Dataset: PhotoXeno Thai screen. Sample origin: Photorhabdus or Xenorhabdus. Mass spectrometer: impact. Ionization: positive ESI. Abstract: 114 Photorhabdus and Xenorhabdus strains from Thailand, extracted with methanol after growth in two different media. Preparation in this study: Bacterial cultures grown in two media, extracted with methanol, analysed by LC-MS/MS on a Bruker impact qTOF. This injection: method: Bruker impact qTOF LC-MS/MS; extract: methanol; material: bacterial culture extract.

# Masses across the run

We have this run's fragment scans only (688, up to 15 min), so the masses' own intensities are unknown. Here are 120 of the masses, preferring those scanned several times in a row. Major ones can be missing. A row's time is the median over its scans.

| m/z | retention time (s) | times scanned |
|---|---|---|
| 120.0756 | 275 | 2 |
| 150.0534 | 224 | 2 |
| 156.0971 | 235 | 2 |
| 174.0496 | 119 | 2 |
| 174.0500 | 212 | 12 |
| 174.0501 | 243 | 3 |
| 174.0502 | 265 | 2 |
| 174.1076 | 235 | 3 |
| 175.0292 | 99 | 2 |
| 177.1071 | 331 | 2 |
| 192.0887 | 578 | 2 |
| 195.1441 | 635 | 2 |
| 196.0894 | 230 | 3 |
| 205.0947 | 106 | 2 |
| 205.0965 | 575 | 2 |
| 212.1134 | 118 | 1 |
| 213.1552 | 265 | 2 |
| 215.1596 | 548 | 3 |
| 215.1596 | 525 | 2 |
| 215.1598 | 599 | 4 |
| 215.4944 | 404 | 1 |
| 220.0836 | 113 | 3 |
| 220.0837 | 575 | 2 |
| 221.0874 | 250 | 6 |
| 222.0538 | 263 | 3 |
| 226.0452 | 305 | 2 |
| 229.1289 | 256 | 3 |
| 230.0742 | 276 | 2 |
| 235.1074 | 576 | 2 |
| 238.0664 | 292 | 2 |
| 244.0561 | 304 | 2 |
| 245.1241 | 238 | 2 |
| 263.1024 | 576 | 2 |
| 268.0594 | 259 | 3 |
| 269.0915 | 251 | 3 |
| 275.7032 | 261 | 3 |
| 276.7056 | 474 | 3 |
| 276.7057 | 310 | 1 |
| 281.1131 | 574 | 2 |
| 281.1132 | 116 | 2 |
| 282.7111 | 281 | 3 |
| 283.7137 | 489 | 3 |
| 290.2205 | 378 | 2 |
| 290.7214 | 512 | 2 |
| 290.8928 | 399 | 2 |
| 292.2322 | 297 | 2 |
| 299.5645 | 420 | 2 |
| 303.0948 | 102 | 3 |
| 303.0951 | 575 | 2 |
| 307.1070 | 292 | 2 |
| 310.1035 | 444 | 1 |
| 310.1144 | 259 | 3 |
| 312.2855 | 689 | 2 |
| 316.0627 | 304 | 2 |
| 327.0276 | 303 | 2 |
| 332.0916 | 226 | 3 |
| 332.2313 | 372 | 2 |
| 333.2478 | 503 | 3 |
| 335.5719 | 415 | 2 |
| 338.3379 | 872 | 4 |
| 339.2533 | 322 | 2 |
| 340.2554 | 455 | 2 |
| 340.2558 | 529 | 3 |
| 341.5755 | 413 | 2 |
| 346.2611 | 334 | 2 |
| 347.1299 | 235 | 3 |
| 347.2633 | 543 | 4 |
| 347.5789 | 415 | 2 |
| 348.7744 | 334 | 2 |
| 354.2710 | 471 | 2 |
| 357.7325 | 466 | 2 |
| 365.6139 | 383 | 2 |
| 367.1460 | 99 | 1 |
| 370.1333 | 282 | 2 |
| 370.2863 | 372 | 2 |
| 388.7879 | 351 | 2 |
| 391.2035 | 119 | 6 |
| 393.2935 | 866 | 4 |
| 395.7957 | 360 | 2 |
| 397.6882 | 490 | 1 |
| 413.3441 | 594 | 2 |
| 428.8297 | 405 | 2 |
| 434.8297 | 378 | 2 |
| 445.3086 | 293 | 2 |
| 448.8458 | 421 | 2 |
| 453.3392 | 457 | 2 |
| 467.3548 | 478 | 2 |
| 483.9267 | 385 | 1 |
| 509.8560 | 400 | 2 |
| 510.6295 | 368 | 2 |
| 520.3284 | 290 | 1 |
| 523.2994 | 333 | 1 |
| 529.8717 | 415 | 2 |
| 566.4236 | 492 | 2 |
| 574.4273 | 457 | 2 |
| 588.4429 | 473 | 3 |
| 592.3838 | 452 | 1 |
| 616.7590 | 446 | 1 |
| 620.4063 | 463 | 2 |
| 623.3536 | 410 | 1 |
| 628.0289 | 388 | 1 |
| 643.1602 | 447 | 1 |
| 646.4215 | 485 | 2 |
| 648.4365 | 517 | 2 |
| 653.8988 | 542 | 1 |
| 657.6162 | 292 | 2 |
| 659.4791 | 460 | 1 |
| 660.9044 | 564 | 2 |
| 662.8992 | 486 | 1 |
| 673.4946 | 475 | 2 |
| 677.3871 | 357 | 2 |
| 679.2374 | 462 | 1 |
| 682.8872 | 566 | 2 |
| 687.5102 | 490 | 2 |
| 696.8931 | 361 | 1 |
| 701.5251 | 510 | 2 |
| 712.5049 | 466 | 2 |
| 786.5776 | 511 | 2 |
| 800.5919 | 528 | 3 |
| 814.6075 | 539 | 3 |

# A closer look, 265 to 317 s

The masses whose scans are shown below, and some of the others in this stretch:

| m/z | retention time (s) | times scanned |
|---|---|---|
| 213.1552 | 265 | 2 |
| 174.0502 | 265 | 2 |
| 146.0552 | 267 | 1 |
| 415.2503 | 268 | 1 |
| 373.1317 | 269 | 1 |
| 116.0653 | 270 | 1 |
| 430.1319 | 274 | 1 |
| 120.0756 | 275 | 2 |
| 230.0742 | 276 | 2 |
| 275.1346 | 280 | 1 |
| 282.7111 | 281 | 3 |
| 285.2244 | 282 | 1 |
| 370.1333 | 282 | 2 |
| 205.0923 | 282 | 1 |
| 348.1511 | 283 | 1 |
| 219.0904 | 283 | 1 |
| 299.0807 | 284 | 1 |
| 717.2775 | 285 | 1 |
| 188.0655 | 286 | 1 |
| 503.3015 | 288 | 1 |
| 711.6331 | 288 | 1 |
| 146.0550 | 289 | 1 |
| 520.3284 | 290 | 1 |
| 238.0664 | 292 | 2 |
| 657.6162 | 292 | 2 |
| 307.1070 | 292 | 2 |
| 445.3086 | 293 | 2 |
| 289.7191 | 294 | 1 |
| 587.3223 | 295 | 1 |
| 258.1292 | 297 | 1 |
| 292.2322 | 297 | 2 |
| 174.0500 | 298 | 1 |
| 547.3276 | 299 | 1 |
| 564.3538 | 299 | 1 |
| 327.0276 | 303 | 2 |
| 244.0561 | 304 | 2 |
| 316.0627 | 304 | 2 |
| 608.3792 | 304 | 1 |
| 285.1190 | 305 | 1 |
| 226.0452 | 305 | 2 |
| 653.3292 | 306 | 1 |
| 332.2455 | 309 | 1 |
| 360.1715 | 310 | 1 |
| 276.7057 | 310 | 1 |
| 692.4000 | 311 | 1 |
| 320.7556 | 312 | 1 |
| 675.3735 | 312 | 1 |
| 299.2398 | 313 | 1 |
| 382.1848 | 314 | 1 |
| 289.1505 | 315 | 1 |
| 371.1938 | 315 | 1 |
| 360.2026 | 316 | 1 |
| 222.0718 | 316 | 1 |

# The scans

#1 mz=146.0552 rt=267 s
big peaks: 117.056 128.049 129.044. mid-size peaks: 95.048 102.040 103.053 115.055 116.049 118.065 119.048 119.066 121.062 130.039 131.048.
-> Unassigned.

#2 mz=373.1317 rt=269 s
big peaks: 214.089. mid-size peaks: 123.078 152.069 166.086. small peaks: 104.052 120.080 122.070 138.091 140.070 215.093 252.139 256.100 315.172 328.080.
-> Ranked ion formulas (unconfirmed): C18H21N4O3S+ 0.15.

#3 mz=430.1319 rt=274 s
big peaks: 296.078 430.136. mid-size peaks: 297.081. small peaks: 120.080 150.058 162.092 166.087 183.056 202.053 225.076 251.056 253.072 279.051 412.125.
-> [M+H]+ of C19H19N5O7, probably O=c1[nH]c(=O)c2nc(-c3c[nH]c4ccccc34)c(=O)n(CC(O)C(O)C(O)CO)c2[nH]1. (p = 0.74). Likely class: Pteridines and derivatives.
Fragment ions: 430.136: precursor; 412.125: C19H18N5O6+ (loss of H2O); 183.056: C11H7N2O+; 166.087: C9H12NO2+; 120.080: C8H10N+
Ranked candidates for C19H19N5O7 [M+H]+: O=c1[nH]c(=O)c2nc(-c3c[nH]c4ccccc34)c(=O)n(CC(O)C(O)C(O)CO)c2[nH]1 74%; not listed 26%

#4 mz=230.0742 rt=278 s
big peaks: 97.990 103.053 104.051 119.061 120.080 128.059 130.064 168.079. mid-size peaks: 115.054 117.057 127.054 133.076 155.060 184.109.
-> Ranked ion formulas (unconfirmed): C12H12N3S+ 0.28.

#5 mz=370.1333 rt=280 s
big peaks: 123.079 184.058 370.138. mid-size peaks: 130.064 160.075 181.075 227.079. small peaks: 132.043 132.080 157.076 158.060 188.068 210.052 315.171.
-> Likely formula C17H21N3O5 ([M+Na]+, ion C17H21N3NaO5+). (p = 0.86). Likely class: Carboxylic acids and derivatives. This ion alone may not settle the call.
Fragment ions: 370.138: precursor; 181.075: C12H9N2+; 160.075: C10H10NO+; 158.060: C10H8NO+; 157.076: C10H9N2+; 132.080: C9H10N+; 130.064: C9H8N+

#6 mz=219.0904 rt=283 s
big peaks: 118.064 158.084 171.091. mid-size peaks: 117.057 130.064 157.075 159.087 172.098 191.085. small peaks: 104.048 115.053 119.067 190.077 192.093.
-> Ion formula probably C15H11N2+.

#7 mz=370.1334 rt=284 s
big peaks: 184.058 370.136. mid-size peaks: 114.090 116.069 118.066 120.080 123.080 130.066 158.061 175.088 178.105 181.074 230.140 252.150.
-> Likely formula C17H21N3O5 ([M+Na]+, ion C17H21N3NaO5+). (p = 0.92). Likely class: Carboxylic acids and derivatives. This ion alone may not settle the call.
Fragment ions: 370.136: precursor; 252.150: C16H18N3+; 178.105: C7H16NO4+; 130.066: C9H8N+; 123.080: C8H11O+; 120.080: C8H10N+; 118.066: C8H8N+; 116.069: C5H10NO2+; 114.090: C6H12NO+

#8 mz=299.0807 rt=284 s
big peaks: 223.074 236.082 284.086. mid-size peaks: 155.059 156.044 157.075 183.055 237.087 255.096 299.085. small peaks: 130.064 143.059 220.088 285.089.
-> Ion formula probably C16H15N2O2S+. A better scan would help confirm this. (p = 0.67).
Fragment ions: 299.085: precursor; 255.096: C15H15N2S+ (loss of CO2); 223.074: C15H11O2+ (loss of CH4N2S); 183.055: C11H7N2O+; 157.075: C10H9N2+; 156.044: C10H6NO+; 155.059: C10H7N2+; 143.059: C9H7N2+; 130.064: C9H8N+

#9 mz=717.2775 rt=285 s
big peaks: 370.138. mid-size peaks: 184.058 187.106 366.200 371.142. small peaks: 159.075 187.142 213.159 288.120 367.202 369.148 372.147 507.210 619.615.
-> Elutes with scan 5, and the two masses fit one molecule, C17H21N3O5, as [M+Na]+ there and [2M+Na]+ here. That would make the ion C34H42N6NaO10+.
Fragment ions: 187.142: C9H19N2O2+

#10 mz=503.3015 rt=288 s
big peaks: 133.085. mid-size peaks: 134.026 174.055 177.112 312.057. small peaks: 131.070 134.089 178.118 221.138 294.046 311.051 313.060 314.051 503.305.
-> [M+H]+ of C22H46O12, probably undecaethylene glycol, OCCOCCOCCOCCOCCOCCOCCOCCOCCOCCOCCO. (p = 0.83). Likely class: Organooxygen compounds.
Fragment ions: 503.305: precursor; 177.112: C8H17O4+ (*CCOCCOCCOCCO); 133.085: C6H13O3+ (*CCOCCOCCO)
Ranked candidates for C22H46O12 [M+H]+: undecaethylene glycol, OCCOCCOCCOCCOCCOCCOCCOCCOCCOCCOCCO 83%; not listed 17%

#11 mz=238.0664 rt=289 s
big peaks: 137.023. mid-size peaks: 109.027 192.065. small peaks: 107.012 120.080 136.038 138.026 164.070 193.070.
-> Likely formula C11H11NO5 ([M+H]+, ion C11H12NO5+). (p = 0.98). Likely class: Carboxylic acids and derivatives.
Fragment ions: 192.065: C10H10NO3+ (loss of CH2O2); 137.023: C7H5O3+; 109.027: C6H5O2+
Ranked candidates for C11H11NO5 [M+H]+: CC1OC(c2cccc(O)c2O)=NC1C(=O)O 19%; not listed 81%

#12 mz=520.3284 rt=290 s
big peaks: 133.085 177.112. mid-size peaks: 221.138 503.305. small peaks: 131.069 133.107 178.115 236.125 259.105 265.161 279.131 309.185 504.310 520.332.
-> Comes out with scan 10, and the two masses fit one molecule, C22H46O12, as [M+H]+ there and [M+NH4]+ here. [M+NH4]+ of C22H46O12, probably undecaethylene glycol, OCCOCCOCCOCCOCCOCCOCCOCCOCCOCCOCCO. (p = 0.74). Likely class: Organooxygen compounds.
Fragment ions: 520.332: precursor; 503.305: C22H47O12+ (loss of NH3); 236.125: C13H18NO3+; 221.138: C10H21O5+ (*CCOCCOCCOCCOCCO); 177.112: C8H17O4+ (*CCOCCOCCOCCO); 133.085: C6H13O3+ (*CCOCCOCCO)
Ranked candidates for C22H46O12 [M+NH4]+: undecaethylene glycol, OCCOCCOCCOCCOCCOCCOCCOCCOCCOCCOCCO 74%; not listed 26%

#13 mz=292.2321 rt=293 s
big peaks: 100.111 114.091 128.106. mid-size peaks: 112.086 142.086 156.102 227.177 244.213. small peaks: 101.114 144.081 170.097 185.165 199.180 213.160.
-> By mass alone: 100.111 C6H14N+.

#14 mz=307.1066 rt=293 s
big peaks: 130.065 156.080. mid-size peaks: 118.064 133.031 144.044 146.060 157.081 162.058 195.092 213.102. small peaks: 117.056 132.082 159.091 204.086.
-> Reads as calcium adduct ion (CaC17H19N2O+). (p = 0.54)

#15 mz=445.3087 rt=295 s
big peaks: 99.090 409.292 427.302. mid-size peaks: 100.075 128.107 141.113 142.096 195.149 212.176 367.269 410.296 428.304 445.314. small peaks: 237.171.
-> The ion is C20H41N6O5+. This ion alone may not settle the call. (p = 0.92).
Fragment ions: 445.314: precursor; 427.302: C20H39N6O4+ (loss of H2O); 409.292: C20H37N6O3+ (loss of 2 H2O); 367.269: C19H35N4O3+ (loss of CH6N2O2); 195.149: C11H19N2O+; 142.096: C6H12N3O+; 141.113: C6H13N4+; 128.107: C7H14NO+; 100.075: C5H10NO+; 99.090: C5H11N2+

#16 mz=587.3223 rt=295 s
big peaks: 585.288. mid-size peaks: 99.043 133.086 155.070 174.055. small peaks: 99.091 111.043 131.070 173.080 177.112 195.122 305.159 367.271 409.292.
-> Ion formula probably C26H51O14+. A better scan would help confirm this. Some main peaks are unassigned, so the spectrum may be mixed.

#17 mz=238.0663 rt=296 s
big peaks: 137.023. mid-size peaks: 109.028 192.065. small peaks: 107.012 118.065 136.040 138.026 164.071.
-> Likely formula C11H11NO5 ([M+H]+, ion C11H12NO5+). (p = 0.98). Likely class: Carboxylic acids and derivatives.
Fragment ions: 192.065: C10H10NO3+ (loss of CH2O2); 164.071: C9H10NO2+ (loss of C2H2O3); 137.023: C7H5O3+; 136.040: C7H6NO2+; 109.028: C6H5O2+
Ranked candidates for C11H11NO5 [M+H]+: CC1OC(c2cccc(O)c2O)=NC1C(=O)O 19%; not listed 81%

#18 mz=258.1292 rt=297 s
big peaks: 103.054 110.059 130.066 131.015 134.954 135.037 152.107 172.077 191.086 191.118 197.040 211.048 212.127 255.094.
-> Ion formula probably C12H20NO5+. A better scan would help confirm this. (p = 0.62).
Fragment ions: 212.127: C11H18NO3+ (loss of CH2O2); 172.077: C11H10NO+; 152.107: C9H14NO+; 130.066: C9H8N+; 110.059: C6H8NO+; 103.054: C8H7+

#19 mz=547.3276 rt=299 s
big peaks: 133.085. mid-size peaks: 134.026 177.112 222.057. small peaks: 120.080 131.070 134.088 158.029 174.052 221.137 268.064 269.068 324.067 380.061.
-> [M+H]+ of C24H50O13, probably dodecaethylene glycol, OCCOCCOCCOCCOCCOCCOCCOCCOCCOCCOCCOCCO. (p = 0.83). Likely class: Organooxygen compounds.
Fragment ions: 177.112: C8H17O4+ (*CCOCCOCCOCCO); 133.085: C6H13O3+ (*CCOCCOCCO); 131.070: C6H11O3+
Ranked candidates for C24H50O13 [M+H]+: dodecaethylene glycol, OCCOCCOCCOCCOCCOCCOCCOCCOCCOCCOCCOCCO 83%; not listed 17%

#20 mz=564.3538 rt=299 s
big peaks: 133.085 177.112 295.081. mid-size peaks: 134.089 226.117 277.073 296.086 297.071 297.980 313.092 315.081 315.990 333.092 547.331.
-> Appears at about the same time as scan 19, and together they fit one molecule, C24H50O13, as [M+H]+ there and [M+NH4]+ here. [M+NH4]+ of C24H50O13, probably dodecaethylene glycol, OCCOCCOCCOCCOCCOCCOCCOCCOCCOCCOCCOCCO.

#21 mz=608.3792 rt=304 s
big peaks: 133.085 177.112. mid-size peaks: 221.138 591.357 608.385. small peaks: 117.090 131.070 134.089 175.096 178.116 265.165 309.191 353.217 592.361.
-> [M+NH4]+ of C26H54O14, probably HO-PEG13-OH, OCCOCCOCCOCCOCCOCCOCCOCCOCCOCCOCCOCCOCCO. (p = 0.89). Likely class: Organooxygen compounds.
Fragment ions: 608.385: precursor; 591.357: C26H55O14+ (loss of NH3); 265.165: C12H25O6+ (*CCOCCOCCOCCOCCOCCO); 221.138: C10H21O5+ (*CCOCCOCCOCCOCCO); 177.112: C8H17O4+ (*CCOCCOCCOCCO); 175.096: C8H15O4+; 133.085: C6H13O3+ (*CCOCCOCCO); 131.070: C6H11O3+
Ranked candidates for C26H54O14 [M+NH4]+: HO-PEG13-OH, OCCOCCOCCOCCOCCOCCOCCOCCOCCOCCOCCOCCOCCO 89%; not listed 11%

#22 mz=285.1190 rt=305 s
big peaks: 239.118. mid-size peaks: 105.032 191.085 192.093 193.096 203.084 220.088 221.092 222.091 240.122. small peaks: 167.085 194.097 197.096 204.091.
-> Reads as calcium adduct ion (CaC13H25O2S+). (p = 0.63)

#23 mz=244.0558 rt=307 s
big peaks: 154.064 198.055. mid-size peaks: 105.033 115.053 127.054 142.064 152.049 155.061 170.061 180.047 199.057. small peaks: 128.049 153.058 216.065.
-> Ion formula probably C11H11NNaO4+. This ion alone may not settle the call. (p = 0.55).
Fragment ions: 170.061: C11H8NO+; 152.049: C11H6N+; 128.049: C9H6N+; 127.054: C10H7+; 105.033: C7H5O+

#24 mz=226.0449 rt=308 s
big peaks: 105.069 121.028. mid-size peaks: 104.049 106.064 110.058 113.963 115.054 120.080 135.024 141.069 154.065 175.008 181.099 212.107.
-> Not annotated.

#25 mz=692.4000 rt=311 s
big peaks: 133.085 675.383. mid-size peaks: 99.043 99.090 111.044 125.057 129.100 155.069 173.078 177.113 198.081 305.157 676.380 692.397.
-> Ion formula probably C30H62NO16+. This ion alone may not settle the call. (p = 0.57).
Fragment ions: 692.397: precursor; 675.383: C30H59O16+ (loss of NH3); 305.157: C14H25O7+; 173.078: C8H13O4+; 155.069: C8H11O3+; 133.085: C6H13O3+; 125.057: C7H9O2+; 111.044: C6H7O2+; 99.043: C5H7O2+

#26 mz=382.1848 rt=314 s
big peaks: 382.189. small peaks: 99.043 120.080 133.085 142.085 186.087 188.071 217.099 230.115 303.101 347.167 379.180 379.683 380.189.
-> Ion formula probably C19H28NO7+. A better scan would help confirm this.

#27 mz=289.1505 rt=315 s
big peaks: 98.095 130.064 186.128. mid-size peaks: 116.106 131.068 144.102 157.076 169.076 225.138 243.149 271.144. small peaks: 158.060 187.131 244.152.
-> Likely formula C16H20N2O3 ([M+H]+, ion C16H21N2O3+). (p = 0.95). Likely class: Carboxylic acids and derivatives.
Fragment ions: 271.144: C16H19N2O2+ (loss of H2O); 243.149: C15H19N2O+ (loss of CH2O2); 225.138: C15H17N2+ (loss of CH2O2 + H2O); 186.128: C13H16N+; 169.076: C11H9N2+; 158.060: C10H8NO+; 157.076: C10H9N2+; 144.102: C7H14NO2+; 130.064: C9H8N+; 116.106: C6H14NO+; 98.095: C6H12N+

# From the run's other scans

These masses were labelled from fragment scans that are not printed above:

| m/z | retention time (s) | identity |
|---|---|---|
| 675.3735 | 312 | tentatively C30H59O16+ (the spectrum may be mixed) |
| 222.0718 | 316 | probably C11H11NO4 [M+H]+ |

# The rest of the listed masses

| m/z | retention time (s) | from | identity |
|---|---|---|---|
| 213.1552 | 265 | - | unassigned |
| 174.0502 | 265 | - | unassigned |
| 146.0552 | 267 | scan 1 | unassigned |
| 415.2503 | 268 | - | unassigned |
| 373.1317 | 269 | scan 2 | unassigned |
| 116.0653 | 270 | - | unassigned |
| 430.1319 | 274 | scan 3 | likely O=c1[nH]c(=O)c2nc(-c3c[nH]c4ccccc34)c(=O)n(CC(O)C(O)C(O)CO)c2[nH]1, C19H19N5O7 [M+H]+ |
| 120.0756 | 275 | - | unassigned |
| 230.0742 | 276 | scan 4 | unassigned |
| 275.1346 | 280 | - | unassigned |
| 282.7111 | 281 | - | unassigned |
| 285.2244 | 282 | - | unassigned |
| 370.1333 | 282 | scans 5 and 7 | probably C17H21N3O5 [M+Na]+ |
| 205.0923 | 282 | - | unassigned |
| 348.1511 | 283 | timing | probably [M+H]+ of the molecule that gives 370.1333 (C17H21N3O5) |
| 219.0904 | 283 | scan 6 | tentatively C15H11N2+ |
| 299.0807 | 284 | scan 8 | tentatively C16H15N2O2S+ |
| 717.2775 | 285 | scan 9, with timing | probably [2M+Na]+ of the molecule that gives 370.1333 (C17H21N3O5) |
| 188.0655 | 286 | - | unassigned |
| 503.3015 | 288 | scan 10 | likely undecaethylene glycol, C22H46O12 [M+H]+, usually a lab contaminant |
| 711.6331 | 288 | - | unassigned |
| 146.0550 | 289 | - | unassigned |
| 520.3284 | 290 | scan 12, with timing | probably [M+NH4]+ of the molecule that gives 503.3015 (likely undecaethylene glycol), usually a lab contaminant |
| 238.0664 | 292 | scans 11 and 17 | probably C11H11NO5 [M+H]+ |
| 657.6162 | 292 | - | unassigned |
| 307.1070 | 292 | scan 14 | probably a calcium adduct ion |
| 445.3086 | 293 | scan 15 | probably C20H41N6O5+ |
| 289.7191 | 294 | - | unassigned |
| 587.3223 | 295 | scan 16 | tentatively C26H51O14+ (the spectrum may be mixed) |
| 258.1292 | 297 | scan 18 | tentatively C12H20NO5+ |
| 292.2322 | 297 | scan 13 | unassigned |
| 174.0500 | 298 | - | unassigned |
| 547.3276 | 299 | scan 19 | likely dodecaethylene glycol, C24H50O13 [M+H]+, usually a lab contaminant |
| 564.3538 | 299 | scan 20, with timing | probably [M+NH4]+ of the molecule that gives 547.3276 (likely dodecaethylene glycol), usually a lab contaminant |
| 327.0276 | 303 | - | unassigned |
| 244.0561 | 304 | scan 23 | tentatively C11H11NNaO4+ |
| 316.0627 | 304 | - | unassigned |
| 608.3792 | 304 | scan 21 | likely HO-PEG13-OH, C26H54O14 [M+NH4]+, usually a lab contaminant |
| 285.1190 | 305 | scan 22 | probably a calcium adduct ion |
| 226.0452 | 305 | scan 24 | unassigned |
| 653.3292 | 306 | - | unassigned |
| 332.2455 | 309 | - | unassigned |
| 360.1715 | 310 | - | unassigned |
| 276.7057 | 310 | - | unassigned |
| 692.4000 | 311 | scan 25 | tentatively C30H62NO16+ |
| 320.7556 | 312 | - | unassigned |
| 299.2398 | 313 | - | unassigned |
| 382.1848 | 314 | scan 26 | tentatively C19H28NO7+ |
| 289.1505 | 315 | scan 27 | probably C16H20N2O3 [M+H]+ |
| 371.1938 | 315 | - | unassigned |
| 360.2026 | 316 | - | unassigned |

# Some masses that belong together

- At 282 s, 3 masses probably come from one molecule, C17H21N3O5: 370.1333 [M+Na]+, 348.1511 [M+H]+ and 717.2775 [2M+Na]+.
- At 288 s, 2 masses probably come from one molecule, likely undecaethylene glycol (C22H46O12), usually a lab contaminant: 503.3015 [M+H]+ and 520.3284 [M+NH4]+.
- At 299 s, 2 masses probably come from one molecule, likely dodecaethylene glycol (C24H50O13), usually a lab contaminant: 547.3276 [M+H]+ and 564.3538 [M+NH4]+.